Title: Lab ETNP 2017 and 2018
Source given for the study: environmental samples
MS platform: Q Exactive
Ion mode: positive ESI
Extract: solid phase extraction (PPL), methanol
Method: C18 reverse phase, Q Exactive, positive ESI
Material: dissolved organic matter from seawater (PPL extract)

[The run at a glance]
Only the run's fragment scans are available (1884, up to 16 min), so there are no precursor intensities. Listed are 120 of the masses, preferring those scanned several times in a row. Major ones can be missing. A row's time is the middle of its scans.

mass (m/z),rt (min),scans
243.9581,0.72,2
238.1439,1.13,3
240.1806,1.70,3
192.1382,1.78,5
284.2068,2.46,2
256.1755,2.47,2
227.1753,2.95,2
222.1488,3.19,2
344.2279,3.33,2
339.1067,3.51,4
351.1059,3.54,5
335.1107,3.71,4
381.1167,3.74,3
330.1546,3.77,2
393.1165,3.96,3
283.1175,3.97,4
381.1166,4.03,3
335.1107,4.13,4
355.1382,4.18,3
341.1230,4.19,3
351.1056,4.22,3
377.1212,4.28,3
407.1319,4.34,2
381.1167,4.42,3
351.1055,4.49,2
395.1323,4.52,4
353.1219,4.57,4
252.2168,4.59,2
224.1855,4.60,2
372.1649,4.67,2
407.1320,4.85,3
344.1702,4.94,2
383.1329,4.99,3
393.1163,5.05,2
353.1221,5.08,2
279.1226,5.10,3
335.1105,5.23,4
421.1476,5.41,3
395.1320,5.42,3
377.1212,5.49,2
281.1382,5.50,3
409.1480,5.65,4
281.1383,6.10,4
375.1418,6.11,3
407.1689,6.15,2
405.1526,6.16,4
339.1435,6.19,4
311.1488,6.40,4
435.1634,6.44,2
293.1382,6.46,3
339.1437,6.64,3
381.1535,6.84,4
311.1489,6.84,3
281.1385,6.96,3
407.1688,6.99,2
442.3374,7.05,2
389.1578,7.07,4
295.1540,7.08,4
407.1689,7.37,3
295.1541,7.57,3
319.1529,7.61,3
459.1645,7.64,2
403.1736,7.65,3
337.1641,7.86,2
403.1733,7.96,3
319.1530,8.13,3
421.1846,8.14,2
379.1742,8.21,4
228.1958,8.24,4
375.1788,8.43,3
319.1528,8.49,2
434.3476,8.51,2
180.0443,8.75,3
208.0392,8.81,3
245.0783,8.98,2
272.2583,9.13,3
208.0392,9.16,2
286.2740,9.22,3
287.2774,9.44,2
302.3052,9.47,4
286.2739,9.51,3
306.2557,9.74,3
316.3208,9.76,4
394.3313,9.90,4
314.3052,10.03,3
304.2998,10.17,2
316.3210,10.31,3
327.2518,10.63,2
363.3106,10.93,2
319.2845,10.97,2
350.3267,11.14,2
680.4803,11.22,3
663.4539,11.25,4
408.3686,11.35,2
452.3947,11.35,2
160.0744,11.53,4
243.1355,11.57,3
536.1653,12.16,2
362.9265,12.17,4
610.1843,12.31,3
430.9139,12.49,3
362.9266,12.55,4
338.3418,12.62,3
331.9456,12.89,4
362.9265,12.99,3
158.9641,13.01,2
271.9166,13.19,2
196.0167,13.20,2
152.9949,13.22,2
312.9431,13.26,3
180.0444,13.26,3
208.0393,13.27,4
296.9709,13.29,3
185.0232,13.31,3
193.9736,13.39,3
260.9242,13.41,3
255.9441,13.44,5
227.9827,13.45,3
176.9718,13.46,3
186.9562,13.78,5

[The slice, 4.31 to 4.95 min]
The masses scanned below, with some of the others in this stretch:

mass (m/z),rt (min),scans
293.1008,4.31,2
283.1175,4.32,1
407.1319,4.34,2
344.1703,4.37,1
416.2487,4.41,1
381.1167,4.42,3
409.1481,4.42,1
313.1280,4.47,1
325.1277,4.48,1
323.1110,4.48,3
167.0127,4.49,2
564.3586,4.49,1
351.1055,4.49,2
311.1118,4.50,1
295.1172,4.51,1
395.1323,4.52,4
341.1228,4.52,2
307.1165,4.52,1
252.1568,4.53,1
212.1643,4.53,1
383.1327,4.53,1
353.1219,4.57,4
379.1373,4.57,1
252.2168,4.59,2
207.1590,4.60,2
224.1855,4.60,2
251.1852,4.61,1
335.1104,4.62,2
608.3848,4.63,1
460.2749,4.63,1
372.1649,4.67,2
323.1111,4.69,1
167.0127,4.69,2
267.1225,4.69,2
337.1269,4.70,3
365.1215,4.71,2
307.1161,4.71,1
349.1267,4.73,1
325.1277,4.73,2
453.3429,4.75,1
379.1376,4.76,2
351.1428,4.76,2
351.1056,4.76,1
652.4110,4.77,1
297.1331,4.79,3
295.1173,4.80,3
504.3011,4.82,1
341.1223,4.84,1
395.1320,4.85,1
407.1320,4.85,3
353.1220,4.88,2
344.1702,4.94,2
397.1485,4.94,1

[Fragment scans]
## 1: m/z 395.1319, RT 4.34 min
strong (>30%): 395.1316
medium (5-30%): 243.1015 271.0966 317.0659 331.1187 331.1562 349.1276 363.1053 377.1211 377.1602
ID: Precursor loses H2O to 377.1211, CH4O to 363.1053, CH2O2 to 349.1276. Likely formula C19H22O9 ([M+H]+, ion C19H23O9+). This scan alone may not settle the call. (p = 0.76)

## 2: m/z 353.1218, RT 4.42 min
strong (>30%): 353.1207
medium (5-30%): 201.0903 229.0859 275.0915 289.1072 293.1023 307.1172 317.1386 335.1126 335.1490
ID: Precursor loses CH2O2 to 307.1172. Formula candidates: C17H21O8+ 0.79. Under C17H21O8+: assigned product ions: 335.1126 C17H19O7+, 307.1172 C16H19O6+, 289.1072 C16H17O5+, 275.0915 C15H15O5+, 229.0859 C14H13O3+, 201.0903 C13H13O2+.

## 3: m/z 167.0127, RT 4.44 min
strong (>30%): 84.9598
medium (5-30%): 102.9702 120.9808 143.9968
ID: Likely inorganic or metal-containing ion. (p = 0.80)

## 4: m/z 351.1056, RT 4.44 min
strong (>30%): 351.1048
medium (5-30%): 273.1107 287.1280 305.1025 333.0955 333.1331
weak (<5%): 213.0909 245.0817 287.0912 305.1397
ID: Precursor loses H2O to 333.0955.

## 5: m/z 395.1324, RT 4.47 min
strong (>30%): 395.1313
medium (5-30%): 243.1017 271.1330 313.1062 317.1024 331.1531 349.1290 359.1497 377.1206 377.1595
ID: No confident match or formula.

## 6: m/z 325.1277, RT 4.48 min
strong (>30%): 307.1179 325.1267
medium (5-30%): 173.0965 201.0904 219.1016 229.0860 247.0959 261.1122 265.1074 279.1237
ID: Assigned ions: 307.1179 C16H19O6+, 261.1122 C15H17O4+, 247.0959 C14H15O4+, 219.1016 C13H15O3+. Likely formula C16H20O7 ([M+H]+, ion C16H21O7+). (p = 0.87)

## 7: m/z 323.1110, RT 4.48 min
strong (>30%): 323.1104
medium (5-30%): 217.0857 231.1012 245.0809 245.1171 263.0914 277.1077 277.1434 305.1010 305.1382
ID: Precursor loses H2O to 305.1010.

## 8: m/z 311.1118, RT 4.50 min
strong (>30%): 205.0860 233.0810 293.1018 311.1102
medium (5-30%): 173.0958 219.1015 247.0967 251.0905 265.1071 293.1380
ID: Precursor loses H2O to 293.1018, CH2O2 to 265.1071, C2H4O2 to 251.0905, CH2O2 + H2O to 247.0967. Formula candidates: C15H19O7+ 0.88. Under C15H19O7+: assigned ions: 293.1018 C15H17O6+, 265.1071 C14H17O5+, 251.0905 C13H15O5+, 247.0967 C14H15O4+, 233.0810 C13H13O4+, 205.0860 C12H13O3+. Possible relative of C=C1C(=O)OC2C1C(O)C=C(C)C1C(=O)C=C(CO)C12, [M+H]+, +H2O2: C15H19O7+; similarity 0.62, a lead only.

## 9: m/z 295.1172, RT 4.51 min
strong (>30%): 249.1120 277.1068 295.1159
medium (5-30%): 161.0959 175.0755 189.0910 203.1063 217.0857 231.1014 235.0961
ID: Peaks explained: 277.1068 C15H17O5+, 249.1120 C14H17O4+, 235.0961 C13H15O4+, 231.1014 C14H15O3+, 203.1063 C13H15O2+, 189.0910 C12H13O2+. Ion formula C15H19O6+; adduct and structure open. (p = 0.99)

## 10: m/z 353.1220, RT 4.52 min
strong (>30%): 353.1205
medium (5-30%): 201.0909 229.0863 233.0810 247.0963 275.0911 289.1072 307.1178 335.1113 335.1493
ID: Precursor loses H2O to 335.1113, CH2O2 + H2O to 289.1072.

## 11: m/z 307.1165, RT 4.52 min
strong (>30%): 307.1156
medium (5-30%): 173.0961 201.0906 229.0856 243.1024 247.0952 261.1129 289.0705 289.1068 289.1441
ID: Precursor loses H2O to 289.1068, C2H4O2 to 247.0952. Formula candidates: C16H19O6+ 0.87. If right, neutral C16H18O6, [M+H]+. Under C16H19O6+: assigned product ions: 289.1068 C16H17O5+, 261.1129 C15H17O4+. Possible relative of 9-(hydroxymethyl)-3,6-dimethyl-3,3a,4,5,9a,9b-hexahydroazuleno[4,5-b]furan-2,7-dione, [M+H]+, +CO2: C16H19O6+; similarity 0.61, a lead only.

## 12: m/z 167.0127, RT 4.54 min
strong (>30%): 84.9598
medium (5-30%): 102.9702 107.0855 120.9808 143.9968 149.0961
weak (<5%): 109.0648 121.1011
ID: Likely inorganic or metal-containing ion. (p = 0.80)

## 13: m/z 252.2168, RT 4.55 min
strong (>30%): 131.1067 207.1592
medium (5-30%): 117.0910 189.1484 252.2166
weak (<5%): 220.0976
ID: Fragment formulas: 207.1592 C10H23O4+, 131.1067 C7H15O2+, 117.0910 C6H13O2+. Likely formula C12H26O4 ([M+NH4]+, ion C12H30NO4+). (p = 0.91) Class: Organooxygen compounds.

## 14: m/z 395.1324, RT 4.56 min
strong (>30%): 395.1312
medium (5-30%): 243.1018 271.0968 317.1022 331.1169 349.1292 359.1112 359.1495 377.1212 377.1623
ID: Precursor loses H2O to 377.1212, 2 H2O to 359.1112, CH2O2 + H2O to 331.1169.

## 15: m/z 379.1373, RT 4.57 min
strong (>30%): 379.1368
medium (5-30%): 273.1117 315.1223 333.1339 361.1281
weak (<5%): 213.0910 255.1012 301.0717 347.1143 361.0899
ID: Precursor loses CH2O2 + H2O to 315.1223. Best ion formula, uncertain: C19H23O8+. This scan alone may not settle the call. (p = 0.82)

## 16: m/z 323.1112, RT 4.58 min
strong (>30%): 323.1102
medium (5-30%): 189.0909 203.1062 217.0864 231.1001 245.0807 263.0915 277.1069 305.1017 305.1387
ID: Precursor loses H2O to 305.1017, CH2O2 to 277.1069.

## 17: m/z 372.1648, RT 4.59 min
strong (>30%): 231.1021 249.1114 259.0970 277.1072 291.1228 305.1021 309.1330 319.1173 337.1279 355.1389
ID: Fragment formulas: 355.1389 C17H23O8+, 337.1279 C17H21O7+, 319.1173 C17H19O6+, 309.1330 C16H21O6+, 291.1228 C16H19O5+, 277.1072 C15H17O5+. Likely formula C17H22O8 ([M+NH4]+, ion C17H26NO8+). (p = 0.94)

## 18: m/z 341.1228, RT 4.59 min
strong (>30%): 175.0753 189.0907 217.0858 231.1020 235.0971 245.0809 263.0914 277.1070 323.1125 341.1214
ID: Likely formula C16H20O8 ([M+H]+, ion C16H21O8+). (p = 0.86)

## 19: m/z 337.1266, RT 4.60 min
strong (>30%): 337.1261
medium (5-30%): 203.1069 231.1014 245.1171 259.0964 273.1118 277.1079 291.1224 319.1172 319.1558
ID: Precursor loses H2O to 319.1172, CH2O2 to 291.1224, CH2O2 + H2O to 273.1118.

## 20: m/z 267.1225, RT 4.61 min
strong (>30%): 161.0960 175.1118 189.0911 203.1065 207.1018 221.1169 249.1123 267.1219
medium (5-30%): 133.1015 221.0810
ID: Assigned product ions: 249.1123 C14H17O4+, 221.1169 C13H17O3+. Ion formula C14H19O5+; adduct and structure open. (p = 0.99).
Candidates for C14H18O5 [M+H]+, with the chance of each:
CC1C(=O)OC2C(=O)C3(CCC(=O)O3)C(C)CCC12, p=10%
other, p=90%

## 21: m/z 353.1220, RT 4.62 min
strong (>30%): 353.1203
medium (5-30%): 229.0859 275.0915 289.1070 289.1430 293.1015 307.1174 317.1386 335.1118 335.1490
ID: Precursor loses H2O to 335.1118, CH2O2 to 307.1174, C2H4O2 to 293.1015, CH2O2 + H2O to 289.1070. Formula candidates: C17H21O8+ 0.80. Under C17H21O8+: assigned product ions: 335.1118 C17H19O7+, 289.1070 C16H17O5+.

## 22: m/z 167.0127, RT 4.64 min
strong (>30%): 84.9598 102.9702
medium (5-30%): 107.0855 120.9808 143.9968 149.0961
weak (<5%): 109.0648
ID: Likely inorganic or metal-containing ion. (p = 0.80)

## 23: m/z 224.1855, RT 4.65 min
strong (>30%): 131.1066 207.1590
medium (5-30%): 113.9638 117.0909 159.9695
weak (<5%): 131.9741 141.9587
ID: Fragments: 207.1590 C10H23O4+, 131.1066 C7H15O2+. Likely formula C10H22O4 ([M+NH4]+, ion C10H26NO4+). (p = 0.99). Class: Organooxygen compounds.
Candidates for C10H22O4 [M+NH4]+, with the chance of each:
COCC(C)OCC(C)OCC(C)O, p=14%
3-[3-(3-methoxypropoxy)propoxy]propan-1-ol, COCCCOCCCOCCCO, p=5%
other, p=81%

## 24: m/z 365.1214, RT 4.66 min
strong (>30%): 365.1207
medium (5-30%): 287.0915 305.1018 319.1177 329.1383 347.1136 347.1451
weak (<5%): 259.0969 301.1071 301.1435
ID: No confident match or formula.

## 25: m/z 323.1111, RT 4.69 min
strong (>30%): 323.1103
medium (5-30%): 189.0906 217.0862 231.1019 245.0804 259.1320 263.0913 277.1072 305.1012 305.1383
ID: Precursor loses H2O to 305.1012. Best ion formula, uncertain: C14H20NaO7+. This ion alone may not settle the call. (p = 0.65)

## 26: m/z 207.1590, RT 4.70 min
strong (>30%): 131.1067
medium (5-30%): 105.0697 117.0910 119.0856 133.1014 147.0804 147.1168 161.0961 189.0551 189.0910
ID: Comes out with scan 23, and together they fit one molecule, C10H22O4, as [M+NH4]+ there and [M+H]+ here. So this ion is probably C10H23O4+.

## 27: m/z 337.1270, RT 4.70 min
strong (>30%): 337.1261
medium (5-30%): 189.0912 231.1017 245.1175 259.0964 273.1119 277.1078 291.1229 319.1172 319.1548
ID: Precursor loses H2O to 319.1172, CH2O2 + H2O to 273.1119. Formula candidates: C17H21O7+ 0.82. If right, neutral C17H20O7, [M+H]+. Under C17H21O7+: fragment formulas: 319.1172 C17H19O6+, 291.1229 C16H19O5+.

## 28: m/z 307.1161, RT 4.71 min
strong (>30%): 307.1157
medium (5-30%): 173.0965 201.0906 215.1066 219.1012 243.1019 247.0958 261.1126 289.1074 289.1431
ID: Precursor loses C2H4O2 to 247.0958.

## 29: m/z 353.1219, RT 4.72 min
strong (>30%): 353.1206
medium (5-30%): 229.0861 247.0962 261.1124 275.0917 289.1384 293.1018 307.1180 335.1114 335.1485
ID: Precursor loses H2O to 335.1114, C2H4O2 to 293.1018.

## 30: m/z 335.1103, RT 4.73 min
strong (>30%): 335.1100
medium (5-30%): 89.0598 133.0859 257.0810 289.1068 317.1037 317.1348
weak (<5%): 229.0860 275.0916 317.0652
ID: By mass alone: 133.0859 C6H13O3+, 89.0598 C4H9O2+.

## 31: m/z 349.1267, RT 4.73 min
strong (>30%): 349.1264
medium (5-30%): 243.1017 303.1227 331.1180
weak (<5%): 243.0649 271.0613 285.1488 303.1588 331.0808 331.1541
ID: Best ion formula, uncertain: C18H21O7+. This scan alone may not settle the call. (p = 0.52)

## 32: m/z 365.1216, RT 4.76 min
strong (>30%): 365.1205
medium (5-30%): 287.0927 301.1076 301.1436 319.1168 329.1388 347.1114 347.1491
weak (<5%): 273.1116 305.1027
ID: Precursor loses H2O to 347.1114, CH2O2 to 319.1168.

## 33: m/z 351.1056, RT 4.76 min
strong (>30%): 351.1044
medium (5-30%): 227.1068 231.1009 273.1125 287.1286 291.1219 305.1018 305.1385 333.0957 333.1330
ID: Precursor loses H2O to 333.0957.

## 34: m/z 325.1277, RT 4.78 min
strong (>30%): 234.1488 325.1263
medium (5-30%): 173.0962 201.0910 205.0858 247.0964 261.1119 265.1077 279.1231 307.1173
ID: Precursor loses H2O to 307.1173, CH2O2 to 279.1231, C2H4O2 to 265.1077, CH2O2 + H2O to 261.1119.

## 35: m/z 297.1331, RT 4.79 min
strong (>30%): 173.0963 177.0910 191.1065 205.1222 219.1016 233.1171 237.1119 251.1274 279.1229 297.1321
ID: Fragment formulas: 279.1229 C15H19O5+, 233.1171 C14H17O3+, 219.1016 C13H15O3+, 191.1065 C12H15O2+. Likely formula C15H20O6 ([M+H]+, ion C15H21O6+). (p = 0.92)

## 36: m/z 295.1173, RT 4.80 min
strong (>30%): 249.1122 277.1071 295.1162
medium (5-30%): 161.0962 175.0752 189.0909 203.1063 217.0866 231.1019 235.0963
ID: Fragment formulas: 277.1071 C15H17O5+, 249.1122 C14H17O4+, 231.1019 C14H15O3+, 217.0866 C13H13O3+, 189.0909 C12H13O2+, 161.0962 C11H13O+. Ion formula C15H19O6+; adduct and structure open. (p = 0.99)

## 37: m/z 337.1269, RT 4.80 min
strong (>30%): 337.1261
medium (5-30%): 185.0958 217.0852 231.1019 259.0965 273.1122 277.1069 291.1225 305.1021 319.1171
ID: Precursor loses H2O to 319.1171, CH2O2 to 291.1225, C2H4O2 to 277.1069. Formula candidates: C16H18N4NaO3+ 0.10.

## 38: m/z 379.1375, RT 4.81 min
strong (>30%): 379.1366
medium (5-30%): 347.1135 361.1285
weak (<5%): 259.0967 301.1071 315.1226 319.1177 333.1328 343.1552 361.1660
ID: Precursor loses CH2O2 to 333.1328, C2H4O2 to 319.1177, CH2O2 + H2O to 315.1226. Peaks explained: 361.1285 C19H21O7+, 347.1135 C18H19O7+, 333.1328 C18H21O6+. Best ion formula, uncertain: C19H23O8+. (p = 0.58)

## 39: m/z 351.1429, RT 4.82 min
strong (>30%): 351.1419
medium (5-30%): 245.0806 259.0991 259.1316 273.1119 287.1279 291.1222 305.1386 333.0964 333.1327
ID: Precursor loses H2O to 333.1327, CH2O2 to 305.1386, C2H4O2 to 291.1222, CH2O2 + H2O to 287.1279. Likely formula C18H22O7 ([M+H]+, ion C18H23O7+). This scan alone may not settle the call. (p = 0.82)

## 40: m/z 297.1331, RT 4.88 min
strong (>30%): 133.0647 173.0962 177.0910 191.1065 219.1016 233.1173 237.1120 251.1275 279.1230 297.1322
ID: Assigned ions: 279.1230 C15H19O5+, 251.1275 C14H19O4+, 233.1173 C14H17O3+, 219.1016 C13H15O3+, 191.1065 C12H15O2+, 173.0962 C12H13O+. Likely formula C15H20O6 ([M+H]+, ion C15H21O6+). (p = 0.91)

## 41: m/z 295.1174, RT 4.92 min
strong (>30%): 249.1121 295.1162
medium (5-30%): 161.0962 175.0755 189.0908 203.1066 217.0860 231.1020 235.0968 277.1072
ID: Peaks explained: 277.1072 C15H17O5+, 249.1121 C14H17O4+, 235.0968 C13H15O4+, 189.0908 C12H13O2+. Ion formula C15H19O6+; adduct and structure open. (p = 1.00)

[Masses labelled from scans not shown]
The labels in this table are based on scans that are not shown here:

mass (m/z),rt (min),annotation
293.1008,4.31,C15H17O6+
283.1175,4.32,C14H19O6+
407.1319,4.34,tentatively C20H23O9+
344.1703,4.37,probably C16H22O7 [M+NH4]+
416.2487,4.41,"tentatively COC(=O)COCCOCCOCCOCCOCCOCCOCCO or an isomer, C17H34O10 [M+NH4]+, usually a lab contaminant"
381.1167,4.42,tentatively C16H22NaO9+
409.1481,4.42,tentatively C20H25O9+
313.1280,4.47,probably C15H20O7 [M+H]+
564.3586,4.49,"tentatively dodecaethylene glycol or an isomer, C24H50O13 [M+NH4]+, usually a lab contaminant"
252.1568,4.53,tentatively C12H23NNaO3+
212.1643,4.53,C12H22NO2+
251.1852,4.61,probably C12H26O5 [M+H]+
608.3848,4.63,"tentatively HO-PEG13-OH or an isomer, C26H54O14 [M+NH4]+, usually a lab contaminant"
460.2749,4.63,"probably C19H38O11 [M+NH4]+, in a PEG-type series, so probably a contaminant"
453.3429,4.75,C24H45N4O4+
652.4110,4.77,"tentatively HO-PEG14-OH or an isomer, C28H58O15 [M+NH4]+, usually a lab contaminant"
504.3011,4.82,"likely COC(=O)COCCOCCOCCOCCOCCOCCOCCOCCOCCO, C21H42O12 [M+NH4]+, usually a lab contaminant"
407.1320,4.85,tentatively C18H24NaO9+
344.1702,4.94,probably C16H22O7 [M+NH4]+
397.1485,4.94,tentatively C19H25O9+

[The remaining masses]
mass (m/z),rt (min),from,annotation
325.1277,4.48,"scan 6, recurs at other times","probably C16H20O7 [M+H]+ (perhaps background, or a peak's tail)"
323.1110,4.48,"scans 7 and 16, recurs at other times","not assigned (perhaps background, or a peak's tail)"
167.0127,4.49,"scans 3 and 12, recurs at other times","probably an inorganic or metal-containing ion (perhaps background, or a peak's tail)"
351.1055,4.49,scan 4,not assigned
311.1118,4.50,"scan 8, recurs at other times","not assigned (perhaps background, or a peak's tail)"
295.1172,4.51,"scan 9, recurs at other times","C15H19O6+ (perhaps background, or a peak's tail)"
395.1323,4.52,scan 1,probably C19H22O9 [M+H]+
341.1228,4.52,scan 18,probably C16H20O8 [M+H]+
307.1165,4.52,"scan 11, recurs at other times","not assigned (perhaps background, or a peak's tail)"
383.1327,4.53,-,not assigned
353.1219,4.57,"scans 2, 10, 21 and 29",not assigned
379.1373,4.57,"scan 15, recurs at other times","tentatively C19H23O8+ (perhaps background, or a peak's tail)"
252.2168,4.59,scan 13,probably C12H26O4 [M+NH4]+
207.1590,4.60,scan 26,probably C10H22O4 [M+H]+
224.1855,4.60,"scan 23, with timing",probably [M+NH4]+ of the molecule that gives 207.1590 (C10H22O4)
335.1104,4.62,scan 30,not assigned
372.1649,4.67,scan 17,probably C17H22O8 [M+NH4]+
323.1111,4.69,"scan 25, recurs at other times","tentatively C14H20NaO7+ (perhaps background, or a peak's tail)"
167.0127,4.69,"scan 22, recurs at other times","probably an inorganic or metal-containing ion (perhaps background, or a peak's tail)"
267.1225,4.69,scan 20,C14H19O5+
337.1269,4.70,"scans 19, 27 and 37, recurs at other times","not assigned (perhaps background, or a peak's tail)"
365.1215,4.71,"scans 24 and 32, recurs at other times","not assigned (perhaps background, or a peak's tail)"
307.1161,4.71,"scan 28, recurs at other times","not assigned (perhaps background, or a peak's tail)"
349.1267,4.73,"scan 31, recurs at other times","tentatively C18H21O7+ (perhaps background, or a peak's tail)"
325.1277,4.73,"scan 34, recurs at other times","not assigned (perhaps background, or a peak's tail)"
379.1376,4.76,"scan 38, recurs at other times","tentatively C19H23O8+ (perhaps background, or a peak's tail)"
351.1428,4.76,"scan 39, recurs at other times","probably C18H22O7 [M+H]+ (perhaps background, or a peak's tail)"
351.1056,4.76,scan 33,not assigned
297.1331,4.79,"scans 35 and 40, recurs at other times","probably C15H20O6 [M+H]+ (perhaps background, or a peak's tail)"
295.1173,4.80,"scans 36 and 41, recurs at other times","C15H19O6+ (perhaps background, or a peak's tail)"
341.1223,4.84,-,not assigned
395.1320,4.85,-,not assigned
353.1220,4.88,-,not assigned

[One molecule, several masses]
- At 4.60 min, 2 masses probably come from one molecule, C10H22O4: 207.1590 [M+H]+ and 224.1855 [M+NH4]+.